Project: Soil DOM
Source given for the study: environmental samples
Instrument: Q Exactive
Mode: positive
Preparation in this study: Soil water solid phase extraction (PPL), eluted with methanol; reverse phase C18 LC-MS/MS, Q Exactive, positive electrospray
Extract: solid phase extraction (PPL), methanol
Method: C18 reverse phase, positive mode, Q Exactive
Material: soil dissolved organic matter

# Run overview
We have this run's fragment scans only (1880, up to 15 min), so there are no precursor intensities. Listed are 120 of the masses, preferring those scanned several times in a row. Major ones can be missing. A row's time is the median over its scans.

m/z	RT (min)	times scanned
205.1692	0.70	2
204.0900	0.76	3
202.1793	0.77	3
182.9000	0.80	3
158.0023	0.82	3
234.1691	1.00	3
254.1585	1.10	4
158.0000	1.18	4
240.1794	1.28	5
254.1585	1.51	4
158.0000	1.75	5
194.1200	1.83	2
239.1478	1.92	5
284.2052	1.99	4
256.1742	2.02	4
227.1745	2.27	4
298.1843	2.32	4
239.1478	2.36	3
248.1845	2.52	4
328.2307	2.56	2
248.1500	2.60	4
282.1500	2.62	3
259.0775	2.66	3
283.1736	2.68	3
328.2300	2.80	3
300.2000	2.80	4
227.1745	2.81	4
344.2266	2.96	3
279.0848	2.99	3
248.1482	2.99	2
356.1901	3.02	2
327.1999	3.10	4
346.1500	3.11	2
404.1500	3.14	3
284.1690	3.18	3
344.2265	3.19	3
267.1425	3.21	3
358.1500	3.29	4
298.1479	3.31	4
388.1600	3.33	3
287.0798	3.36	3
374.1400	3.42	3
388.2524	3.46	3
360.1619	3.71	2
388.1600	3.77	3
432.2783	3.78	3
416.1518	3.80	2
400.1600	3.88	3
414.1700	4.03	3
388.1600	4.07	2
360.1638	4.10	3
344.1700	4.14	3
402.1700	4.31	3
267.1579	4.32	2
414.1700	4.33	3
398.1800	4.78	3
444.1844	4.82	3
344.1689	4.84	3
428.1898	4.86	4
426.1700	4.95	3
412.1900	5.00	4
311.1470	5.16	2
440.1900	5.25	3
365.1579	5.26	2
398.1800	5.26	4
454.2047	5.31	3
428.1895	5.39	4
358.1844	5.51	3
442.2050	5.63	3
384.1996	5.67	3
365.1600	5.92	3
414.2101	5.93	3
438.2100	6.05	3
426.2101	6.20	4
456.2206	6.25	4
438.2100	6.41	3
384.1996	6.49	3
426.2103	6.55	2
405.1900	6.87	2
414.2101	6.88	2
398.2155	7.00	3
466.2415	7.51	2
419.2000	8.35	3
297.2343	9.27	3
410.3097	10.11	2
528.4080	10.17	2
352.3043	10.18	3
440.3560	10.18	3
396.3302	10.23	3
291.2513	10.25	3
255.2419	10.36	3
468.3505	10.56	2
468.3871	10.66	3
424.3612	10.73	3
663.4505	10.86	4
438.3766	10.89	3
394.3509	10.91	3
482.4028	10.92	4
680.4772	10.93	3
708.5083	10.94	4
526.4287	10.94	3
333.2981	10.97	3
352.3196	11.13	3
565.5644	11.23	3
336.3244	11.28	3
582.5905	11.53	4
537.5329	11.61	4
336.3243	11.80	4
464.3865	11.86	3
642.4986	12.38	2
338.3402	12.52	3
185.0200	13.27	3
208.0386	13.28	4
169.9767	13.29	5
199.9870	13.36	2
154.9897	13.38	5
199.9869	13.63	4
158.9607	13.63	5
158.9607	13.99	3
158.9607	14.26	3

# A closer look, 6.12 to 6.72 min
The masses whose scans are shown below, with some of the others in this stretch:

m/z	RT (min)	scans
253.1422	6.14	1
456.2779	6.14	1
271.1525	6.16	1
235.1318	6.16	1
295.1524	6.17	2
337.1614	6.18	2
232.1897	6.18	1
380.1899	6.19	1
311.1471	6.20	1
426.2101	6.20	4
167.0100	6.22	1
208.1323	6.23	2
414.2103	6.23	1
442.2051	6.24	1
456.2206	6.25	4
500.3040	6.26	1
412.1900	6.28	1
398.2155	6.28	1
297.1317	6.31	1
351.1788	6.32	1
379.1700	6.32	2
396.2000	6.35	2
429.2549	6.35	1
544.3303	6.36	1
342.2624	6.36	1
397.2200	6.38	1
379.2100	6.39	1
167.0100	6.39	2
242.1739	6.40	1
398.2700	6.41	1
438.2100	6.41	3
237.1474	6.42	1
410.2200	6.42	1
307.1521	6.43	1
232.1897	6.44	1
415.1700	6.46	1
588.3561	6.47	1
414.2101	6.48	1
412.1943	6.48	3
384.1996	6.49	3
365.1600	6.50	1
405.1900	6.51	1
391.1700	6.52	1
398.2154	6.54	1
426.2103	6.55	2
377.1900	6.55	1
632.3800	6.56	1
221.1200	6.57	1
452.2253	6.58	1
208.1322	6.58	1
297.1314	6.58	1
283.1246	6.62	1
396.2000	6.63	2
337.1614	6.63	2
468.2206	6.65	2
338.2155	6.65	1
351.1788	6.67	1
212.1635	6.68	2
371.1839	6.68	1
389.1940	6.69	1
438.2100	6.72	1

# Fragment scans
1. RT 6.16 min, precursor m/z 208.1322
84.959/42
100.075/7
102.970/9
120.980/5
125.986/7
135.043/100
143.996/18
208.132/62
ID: The ion is C12H18NO2+. Confidence 1.00. Class: Benzene and substituted derivatives.
Peak assignments:
- 208.132 precursor
- 135.043 C8H7O2+
- 100.075 C5H10NO+

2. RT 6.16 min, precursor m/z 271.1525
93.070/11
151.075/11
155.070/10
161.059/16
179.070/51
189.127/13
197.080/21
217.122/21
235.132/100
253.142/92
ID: The ion is C14H23O5+. Confidence 1.00.
Peak assignments:
- 253.142 C14H21O4+
- 235.132 C14H19O3+
- 217.122 C14H17O2+
- 197.080 C10H13O4+
- 189.127 C13H17O+
- 155.070 C8H11O3+
- 151.075 C9H11O2+
- 93.070 C7H9+

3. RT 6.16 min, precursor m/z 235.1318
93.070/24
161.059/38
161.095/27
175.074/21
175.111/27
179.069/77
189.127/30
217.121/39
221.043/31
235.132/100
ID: The ion is C14H19O3+. Confidence 1.00.
Peak assignments:
- 235.132 precursor
- 217.121 C14H17O2+
- 189.127 C13H17O+
- 179.069 C10H11O3+
- 175.111 C12H15O+
- 175.074 C11H11O2+
- 161.095 C11H13O+
- 161.059 C10H9O2+
- 93.070 C7H9+

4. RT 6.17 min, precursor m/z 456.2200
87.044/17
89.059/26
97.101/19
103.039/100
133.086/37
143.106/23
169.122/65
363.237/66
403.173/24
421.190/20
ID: Ion C22H34NO9+, likely [M+NH4]+ of C22H30O9; structure open. A better scan would help confirm this. Confidence 0.89.
Peak assignments:
- 403.173 C22H27O7+
- 169.122 C10H17O2+
- 143.106 C8H15O2+
- 133.086 C6H13O3+
- 103.039 C4H7O3+
- 97.101 C7H13+
- 89.059 C4H9O2+
- 87.044 C4H7O2+

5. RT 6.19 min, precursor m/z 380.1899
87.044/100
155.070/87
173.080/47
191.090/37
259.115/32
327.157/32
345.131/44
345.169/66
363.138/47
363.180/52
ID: [M+NH4]+ of C16H26O9; a weak lead is CC(O)CC(=O)OC(C)CC(=O)OC(C)CC(=O)OC(C)CC(=O)O or something close to it. Much of the strong signal is not assigned to this ion.

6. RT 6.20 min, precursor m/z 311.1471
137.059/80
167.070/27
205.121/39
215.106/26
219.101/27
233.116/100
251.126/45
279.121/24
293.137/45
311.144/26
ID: The ion is C16H23O6+. Confidence 1.00.
Peak assignments:
- 311.144 precursor
- 293.137 C16H21O5+
- 279.121 C15H19O5+
- 251.126 C14H19O4+
- 233.116 C14H17O3+
- 219.101 C13H15O3+
- 215.106 C14H15O2+
- 205.121 C13H17O2+
- 167.070 C9H11O3+
- 137.059 C8H9O2+

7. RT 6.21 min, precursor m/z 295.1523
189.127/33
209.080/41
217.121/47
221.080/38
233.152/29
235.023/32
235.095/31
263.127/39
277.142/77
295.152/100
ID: Ion C16H23O5+, likely [M+H]+ of C16H22O5; structure open. Confidence 0.84.
Peak assignments:
- 295.152 precursor
- 277.142 C16H21O4+
- 263.127 C15H19O4+
- 235.095 C13H15O4+
- 233.152 C15H21O2+
- 221.080 C12H13O4+
- 217.121 C14H17O2+
- 209.080 C11H13O4+
- 189.127 C13H17O+

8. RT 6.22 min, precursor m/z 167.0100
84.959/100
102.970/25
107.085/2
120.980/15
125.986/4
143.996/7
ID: Probably not a sample metabolite as such: calcium adduct ion, CaC3H8N2O2Na+. Confidence 0.86.

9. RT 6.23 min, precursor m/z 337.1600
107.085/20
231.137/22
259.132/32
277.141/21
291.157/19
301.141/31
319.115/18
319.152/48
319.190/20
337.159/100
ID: Best ion formula, uncertain: C16H26NaO6+. The call may need more than this one scan. Confidence 0.69.
Peak assignments:
- 337.159 precursor
- 259.132 C16H19O3+
- 231.137 C15H19O2+
- 107.085 C8H11+

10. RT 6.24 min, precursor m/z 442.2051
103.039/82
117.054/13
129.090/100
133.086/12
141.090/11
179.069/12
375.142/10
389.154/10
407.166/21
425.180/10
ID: Ion C21H32NO9+, likely [M+NH4]+ of C21H28O9; structure open. Confidence 0.93.
Peak assignments:
- 425.180 C21H29O9+
- 375.142 C20H23O7+
- 179.069 C10H11O3+
- 141.090 C8H13O2+
- 133.086 C6H13O3+
- 129.090 C7H13O2+
- 117.054 C5H9O3+
- 103.039 C4H7O3+

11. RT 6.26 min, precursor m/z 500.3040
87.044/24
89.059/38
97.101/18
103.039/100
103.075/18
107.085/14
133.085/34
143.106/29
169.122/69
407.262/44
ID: Ion C22H46NO11+, likely [M+NH4]+ of C22H42O11; structure open. Confidence 0.94. Class: Carboxylic acids and derivatives.
Peak assignments:
- 407.262 C20H39O8+
- 169.122 C10H17O2+
- 143.106 C8H15O2+
- 133.085 C6H13O3+
- 107.085 C8H11+
- 103.075 C5H11O2+
- 103.039 C4H7O3+
- 97.101 C7H13+
- 89.059 C4H9O2+
- 87.044 C4H7O2+

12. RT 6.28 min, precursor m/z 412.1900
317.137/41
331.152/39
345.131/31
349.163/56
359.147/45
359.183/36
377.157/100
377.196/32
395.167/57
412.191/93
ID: Reads as metal adduct ion. Confidence 0.57.

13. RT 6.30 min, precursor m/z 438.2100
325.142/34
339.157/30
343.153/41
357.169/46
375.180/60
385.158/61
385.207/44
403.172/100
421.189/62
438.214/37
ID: The ion is C22H32NO8+. Confidence 0.95.
Peak assignments:
- 438.214 precursor
- 385.207 C19H31NO7+•
- 375.180 C21H27O6+
- 357.169 C21H25O5+
- 343.153 C20H23O5+
- 339.157 C21H23O4+
- 325.142 C20H21O4+

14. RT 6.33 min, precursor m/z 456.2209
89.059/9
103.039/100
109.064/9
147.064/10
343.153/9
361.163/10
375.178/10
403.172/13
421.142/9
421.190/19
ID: Best ion formula, uncertain: C22H34NO9+. Confidence 0.81.
Peak assignments:
- 375.178 C21H27O6+
- 361.163 C20H25O6+
- 343.153 C20H23O5+
- 147.064 C6H11O4+
- 109.064 C7H9O+
- 103.039 C4H7O3+
- 89.059 C4H9O2+

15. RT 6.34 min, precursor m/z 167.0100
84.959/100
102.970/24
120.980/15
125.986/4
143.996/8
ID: Probably not a sample metabolite as such: calcium adduct ion, CaC3H8N2O2Na+. Confidence 0.86.

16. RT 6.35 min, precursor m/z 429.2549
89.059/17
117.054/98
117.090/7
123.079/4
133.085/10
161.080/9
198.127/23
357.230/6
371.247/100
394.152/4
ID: Low-mass fragments fit 161.080 C7H13O4+, 133.085 C6H13O3+, 117.090 C6H13O2+, 117.054 C5H9O3+, 89.059 C4H9O2+. Often a marker: 89.059 (polyethylene glycol unit); isomers are possible.

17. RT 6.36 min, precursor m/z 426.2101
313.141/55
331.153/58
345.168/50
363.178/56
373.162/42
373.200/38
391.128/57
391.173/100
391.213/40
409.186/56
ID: Ion C21H32NO8+, likely [M+NH4]+ of C21H28O8; structure open. Confidence 0.94. Class: Prenol lipids.
Peak assignments:
- 391.173 C21H27O7+
- 373.162 C21H25O6+
- 363.178 C20H27O6+
- 345.168 C20H25O5+
- 331.153 C19H23O5+
- 313.141 C19H21O4+

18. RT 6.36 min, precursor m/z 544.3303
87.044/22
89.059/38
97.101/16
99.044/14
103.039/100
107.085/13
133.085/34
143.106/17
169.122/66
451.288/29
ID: Ion C24H50NO12+, likely [M+NH4]+ of C24H46O12; structure open. Confidence 0.95. Class: Carboxylic acids and derivatives.
Peak assignments:
- 451.288 C22H43O9+
- 169.122 C10H17O2+
- 143.106 C8H15O2+
- 133.085 C6H13O3+
- 107.085 C8H11+
- 103.039 C4H7O3+
- 99.044 C5H7O2+
- 97.101 C7H13+
- 89.059 C4H9O2+
- 87.044 C4H7O2+

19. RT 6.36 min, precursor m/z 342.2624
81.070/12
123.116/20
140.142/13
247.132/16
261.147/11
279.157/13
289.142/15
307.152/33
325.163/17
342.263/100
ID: The ion is C19H36NO4+. A better scan would help confirm this.

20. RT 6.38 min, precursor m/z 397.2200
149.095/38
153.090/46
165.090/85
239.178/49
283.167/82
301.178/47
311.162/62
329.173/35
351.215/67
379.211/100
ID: Ion C21H33O7+, likely [M+H]+ of C21H32O7; structure open. Confidence 0.83.
Peak assignments:
- 351.215 C20H31O5+
- 329.173 C20H25O4+
- 311.162 C20H23O3+
- 301.178 C19H25O3+
- 283.167 C19H23O2+
- 239.178 C18H23+
- 165.090 C10H13O2+
- 153.090 C9H13O2+
- 149.095 C10H13O+

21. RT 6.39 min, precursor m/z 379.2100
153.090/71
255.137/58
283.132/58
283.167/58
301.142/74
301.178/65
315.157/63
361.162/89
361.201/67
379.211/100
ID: Comes out with scan 20, and the two masses fit one molecule, C21H32O7, as [M+H]+ there and [M+H-H2O]+ here. So this ion is probably C21H31O6+.
Peak assignments:
- 379.211 precursor
- 315.157 C19H23O4+
- 301.178 C19H25O3+
- 301.142 C18H21O4+
- 283.132 C18H19O3+
- 153.090 C9H13O2+

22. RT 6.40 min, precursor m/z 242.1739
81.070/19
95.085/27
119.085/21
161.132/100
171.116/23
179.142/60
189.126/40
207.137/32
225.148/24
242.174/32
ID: The ion is C13H24NO3+. Confidence 0.99.
Peak assignments:
- 242.174 precursor
- 225.148 C13H21O3+
- 207.137 C13H19O2+
- 189.126 C13H17O+
- 179.142 C12H19O+
- 171.116 C13H15+
- 161.132 C12H17+
- 119.085 C9H11+
- 95.085 C7H11+
- 81.070 C6H9+

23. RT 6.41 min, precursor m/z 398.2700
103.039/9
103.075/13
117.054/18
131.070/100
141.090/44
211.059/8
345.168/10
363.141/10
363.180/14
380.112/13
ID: Ranked ion formulas (unconfirmed): C22H40NO3S+ 0.40. Low-mass fragments fit 141.090 C8H13O2+, 131.070 C6H11O3+, 117.054 C5H9O3+, 103.075 C5H11O2+, 103.039 C4H7O3+.

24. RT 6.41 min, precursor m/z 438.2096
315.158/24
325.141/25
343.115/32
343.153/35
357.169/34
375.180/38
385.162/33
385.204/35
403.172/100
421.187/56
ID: Ion C22H32NO8+, likely [M+NH4]+ of C22H28O8; structure open. Confidence 0.92.
Peak assignments:
- 385.162 C22H25O6+
- 375.180 C21H27O6+
- 357.169 C21H25O5+
- 343.153 C20H23O5+
- 343.115 C19H19O6+
- 325.141 C20H21O4+
- 315.158 C19H23O4+

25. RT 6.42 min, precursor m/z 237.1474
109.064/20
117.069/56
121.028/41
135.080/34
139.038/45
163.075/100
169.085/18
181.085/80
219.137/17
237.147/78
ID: The ion is C14H21O3+. Confidence 0.99.
Peak assignments:
- 237.147 precursor
- 219.137 C14H19O2+
- 181.085 C10H13O3+
- 169.085 C9H13O3+
- 163.075 C10H11O2+
- 139.038 C7H7O3+
- 135.080 C9H11O+
- 121.028 C7H5O2+
- 117.069 C9H9+
- 109.064 C7H9O+

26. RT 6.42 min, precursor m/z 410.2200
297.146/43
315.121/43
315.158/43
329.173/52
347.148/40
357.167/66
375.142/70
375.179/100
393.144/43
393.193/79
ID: Precursor loses NH3 to 393.193.

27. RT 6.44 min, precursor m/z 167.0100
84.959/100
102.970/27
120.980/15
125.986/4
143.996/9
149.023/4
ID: Probably not a sample metabolite as such: calcium adduct ion, CaC3H8N2O2Na+. Confidence 0.86.

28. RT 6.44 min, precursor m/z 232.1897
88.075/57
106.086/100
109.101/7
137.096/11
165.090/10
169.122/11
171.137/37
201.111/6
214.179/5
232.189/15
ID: The ion is C12H26NO3+. Confidence 1.00. Class: Fatty Acyls.
Peak assignments:
- 232.189 precursor
- 214.179 C12H24NO2+
- 171.137 C10H19O2+
- 169.122 C10H17O2+
- 137.096 C9H13O+
- 109.101 C8H13+
- 106.086 C4H12NO2+
- 88.075 C4H10NO+

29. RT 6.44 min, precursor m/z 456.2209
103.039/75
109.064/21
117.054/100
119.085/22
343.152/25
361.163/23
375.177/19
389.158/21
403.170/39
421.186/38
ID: Best ion formula, uncertain: C22H34NO9+. Confidence 0.68.
Peak assignments:
- 389.158 C21H25O7+
- 361.163 C20H25O6+
- 343.152 C20H23O5+
- 119.085 C9H11+
- 117.054 C5H9O3+
- 109.064 C7H9O+
- 103.039 C4H7O3+

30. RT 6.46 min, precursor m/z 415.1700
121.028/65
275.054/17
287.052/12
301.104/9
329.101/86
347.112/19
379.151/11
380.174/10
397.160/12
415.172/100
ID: Best ion formula, uncertain: C21H28NaO7+. Confidence 0.55.
Peak assignments:
- 415.172 precursor
- 397.160 C21H26NaO6+
- 301.104 C15H18NaO5+
- 287.052 C13H12NaO6+
- 275.054 C14H11O6+
- 121.028 C7H5O2+

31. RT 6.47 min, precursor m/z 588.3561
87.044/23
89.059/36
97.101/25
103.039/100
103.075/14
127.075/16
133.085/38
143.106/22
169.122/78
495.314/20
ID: Ion C26H54NO13+, likely [M+NH4]+ of C26H50O13; structure open. Confidence 0.93.
Peak assignments:
- 495.314 C24H47O10+
- 169.122 C10H17O2+
- 143.106 C8H15O2+
- 133.085 C6H13O3+
- 127.075 C7H11O2+
- 103.075 C5H11O2+
- 103.039 C4H7O3+
- 97.101 C7H13+
- 89.059 C4H9O2+
- 87.044 C4H7O2+

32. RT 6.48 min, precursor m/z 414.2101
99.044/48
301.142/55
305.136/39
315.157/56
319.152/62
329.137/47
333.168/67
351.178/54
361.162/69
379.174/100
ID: Ion C20H32NO8+, likely [M+NH4]+ of C20H28O8; structure open. Confidence 0.95.
Peak assignments:
- 379.174 C20H27O7+
- 361.162 C20H25O6+
- 351.178 C19H27O6+
- 333.168 C19H25O5+
- 329.137 C19H21O5+
- 319.152 C18H23O5+
- 315.157 C19H23O4+
- 305.136 C17H21O5+
- 301.142 C18H21O4+
- 99.044 C5H7O2+

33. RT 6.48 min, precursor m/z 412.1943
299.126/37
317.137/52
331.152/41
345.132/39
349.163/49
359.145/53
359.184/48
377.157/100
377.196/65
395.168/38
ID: Ion C20H30NO8+, likely [M+NH4]+ of C20H26O8; structure open. Confidence 0.94.
Peak assignments:
- 395.168 C20H27O8+
- 377.157 C20H25O7+
- 349.163 C19H25O6+
- 345.132 C19H21O6+
- 331.152 C19H23O5+
- 317.137 C18H21O5+
- 299.126 C18H19O4+

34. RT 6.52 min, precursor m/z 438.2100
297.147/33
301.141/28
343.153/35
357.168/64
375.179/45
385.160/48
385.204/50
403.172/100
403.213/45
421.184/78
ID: Ion C22H32NO8+, likely [M+NH4]+ of C22H28O8; structure open. Confidence 0.94.
Peak assignments:
- 421.184 C22H29O8+
- 375.179 C21H27O6+
- 357.168 C21H25O5+
- 343.153 C20H23O5+
- 297.147 C19H21O3+

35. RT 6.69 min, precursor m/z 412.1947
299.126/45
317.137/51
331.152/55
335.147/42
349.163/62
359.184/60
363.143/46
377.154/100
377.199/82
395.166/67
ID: Ion C20H30NO8+, likely [M+NH4]+ of C20H26O8; structure open. Confidence 0.96.
Peak assignments:
- 363.143 C19H23O7+
- 349.163 C19H25O6+
- 335.147 C18H23O6+
- 331.152 C19H23O5+
- 317.137 C18H21O5+
- 299.126 C18H19O4+

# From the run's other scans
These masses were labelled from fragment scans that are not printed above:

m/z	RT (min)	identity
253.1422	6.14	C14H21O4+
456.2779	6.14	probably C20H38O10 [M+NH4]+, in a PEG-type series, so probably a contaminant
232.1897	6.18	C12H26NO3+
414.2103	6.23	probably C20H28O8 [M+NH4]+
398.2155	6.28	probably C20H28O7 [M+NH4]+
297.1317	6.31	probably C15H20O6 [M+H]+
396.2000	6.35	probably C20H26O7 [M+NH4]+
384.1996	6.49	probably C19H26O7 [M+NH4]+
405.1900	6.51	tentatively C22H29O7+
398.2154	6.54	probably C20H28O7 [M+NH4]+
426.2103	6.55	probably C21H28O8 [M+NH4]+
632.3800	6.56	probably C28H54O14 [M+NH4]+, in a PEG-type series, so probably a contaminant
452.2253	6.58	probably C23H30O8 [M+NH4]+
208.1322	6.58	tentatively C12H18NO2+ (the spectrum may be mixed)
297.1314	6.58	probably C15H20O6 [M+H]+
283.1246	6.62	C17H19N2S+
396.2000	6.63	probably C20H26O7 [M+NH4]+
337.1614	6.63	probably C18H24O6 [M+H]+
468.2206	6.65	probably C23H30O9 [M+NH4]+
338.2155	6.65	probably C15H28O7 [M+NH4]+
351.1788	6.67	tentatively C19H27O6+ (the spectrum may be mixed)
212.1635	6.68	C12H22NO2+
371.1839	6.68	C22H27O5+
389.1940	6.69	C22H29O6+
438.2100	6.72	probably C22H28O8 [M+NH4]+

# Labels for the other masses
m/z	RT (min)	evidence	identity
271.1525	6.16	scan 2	C14H23O5+
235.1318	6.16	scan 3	C14H19O3+
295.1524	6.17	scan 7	probably C16H22O5 [M+H]+
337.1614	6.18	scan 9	tentatively C16H26NaO6+
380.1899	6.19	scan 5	tentatively CC(O)CC(=O)OC(C)CC(=O)OC(C)CC(=O)OC(C)CC(=O)O or an isomer, C16H26O9 [M+NH4]+ (the spectrum may be mixed)
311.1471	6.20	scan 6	C16H23O6+
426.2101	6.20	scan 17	probably C21H28O8 [M+NH4]+
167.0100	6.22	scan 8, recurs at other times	probably a calcium adduct ion (perhaps background, or a peak's tail)
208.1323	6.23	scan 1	C12H18NO2+
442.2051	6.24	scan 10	probably C21H28O9 [M+NH4]+
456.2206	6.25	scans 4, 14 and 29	probably C22H30O9 [M+NH4]+
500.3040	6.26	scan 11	probably C22H42O11 [M+NH4]+, in a PEG-type series, so probably a contaminant
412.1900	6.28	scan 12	probably a metal adduct ion
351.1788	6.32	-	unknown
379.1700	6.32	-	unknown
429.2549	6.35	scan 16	unknown
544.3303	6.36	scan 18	probably C24H46O12 [M+NH4]+, in a PEG-type series, so probably a contaminant
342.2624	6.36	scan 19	probably C19H36NO4+
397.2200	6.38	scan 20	probably C21H32O7 [M+H]+
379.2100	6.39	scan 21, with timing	probably [M+H-H2O]+ of the molecule that gives 397.2200 (C21H32O7)
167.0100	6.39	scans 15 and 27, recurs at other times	probably a calcium adduct ion (perhaps background, or a peak's tail)
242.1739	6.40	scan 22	C13H24NO3+
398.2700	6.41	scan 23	unknown
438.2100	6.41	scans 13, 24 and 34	probably C22H28O8 [M+NH4]+
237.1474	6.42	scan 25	C14H21O3+
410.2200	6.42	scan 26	unknown
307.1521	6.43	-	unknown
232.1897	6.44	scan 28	C12H26NO3+
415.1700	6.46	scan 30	tentatively C21H28NaO7+
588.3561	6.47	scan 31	probably C26H50O13 [M+NH4]+, in a PEG-type series, so probably a contaminant
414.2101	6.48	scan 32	probably C20H28O8 [M+NH4]+
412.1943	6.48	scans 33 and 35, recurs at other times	probably C20H26O8 [M+NH4]+ (perhaps background, or a peak's tail)
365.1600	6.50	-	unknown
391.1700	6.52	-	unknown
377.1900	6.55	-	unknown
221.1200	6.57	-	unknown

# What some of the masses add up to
- At 6.38 min, 2 masses probably come from one molecule, C21H32O7: 397.2200 [M+H]+ and 379.2100 [M+H-H2O]+.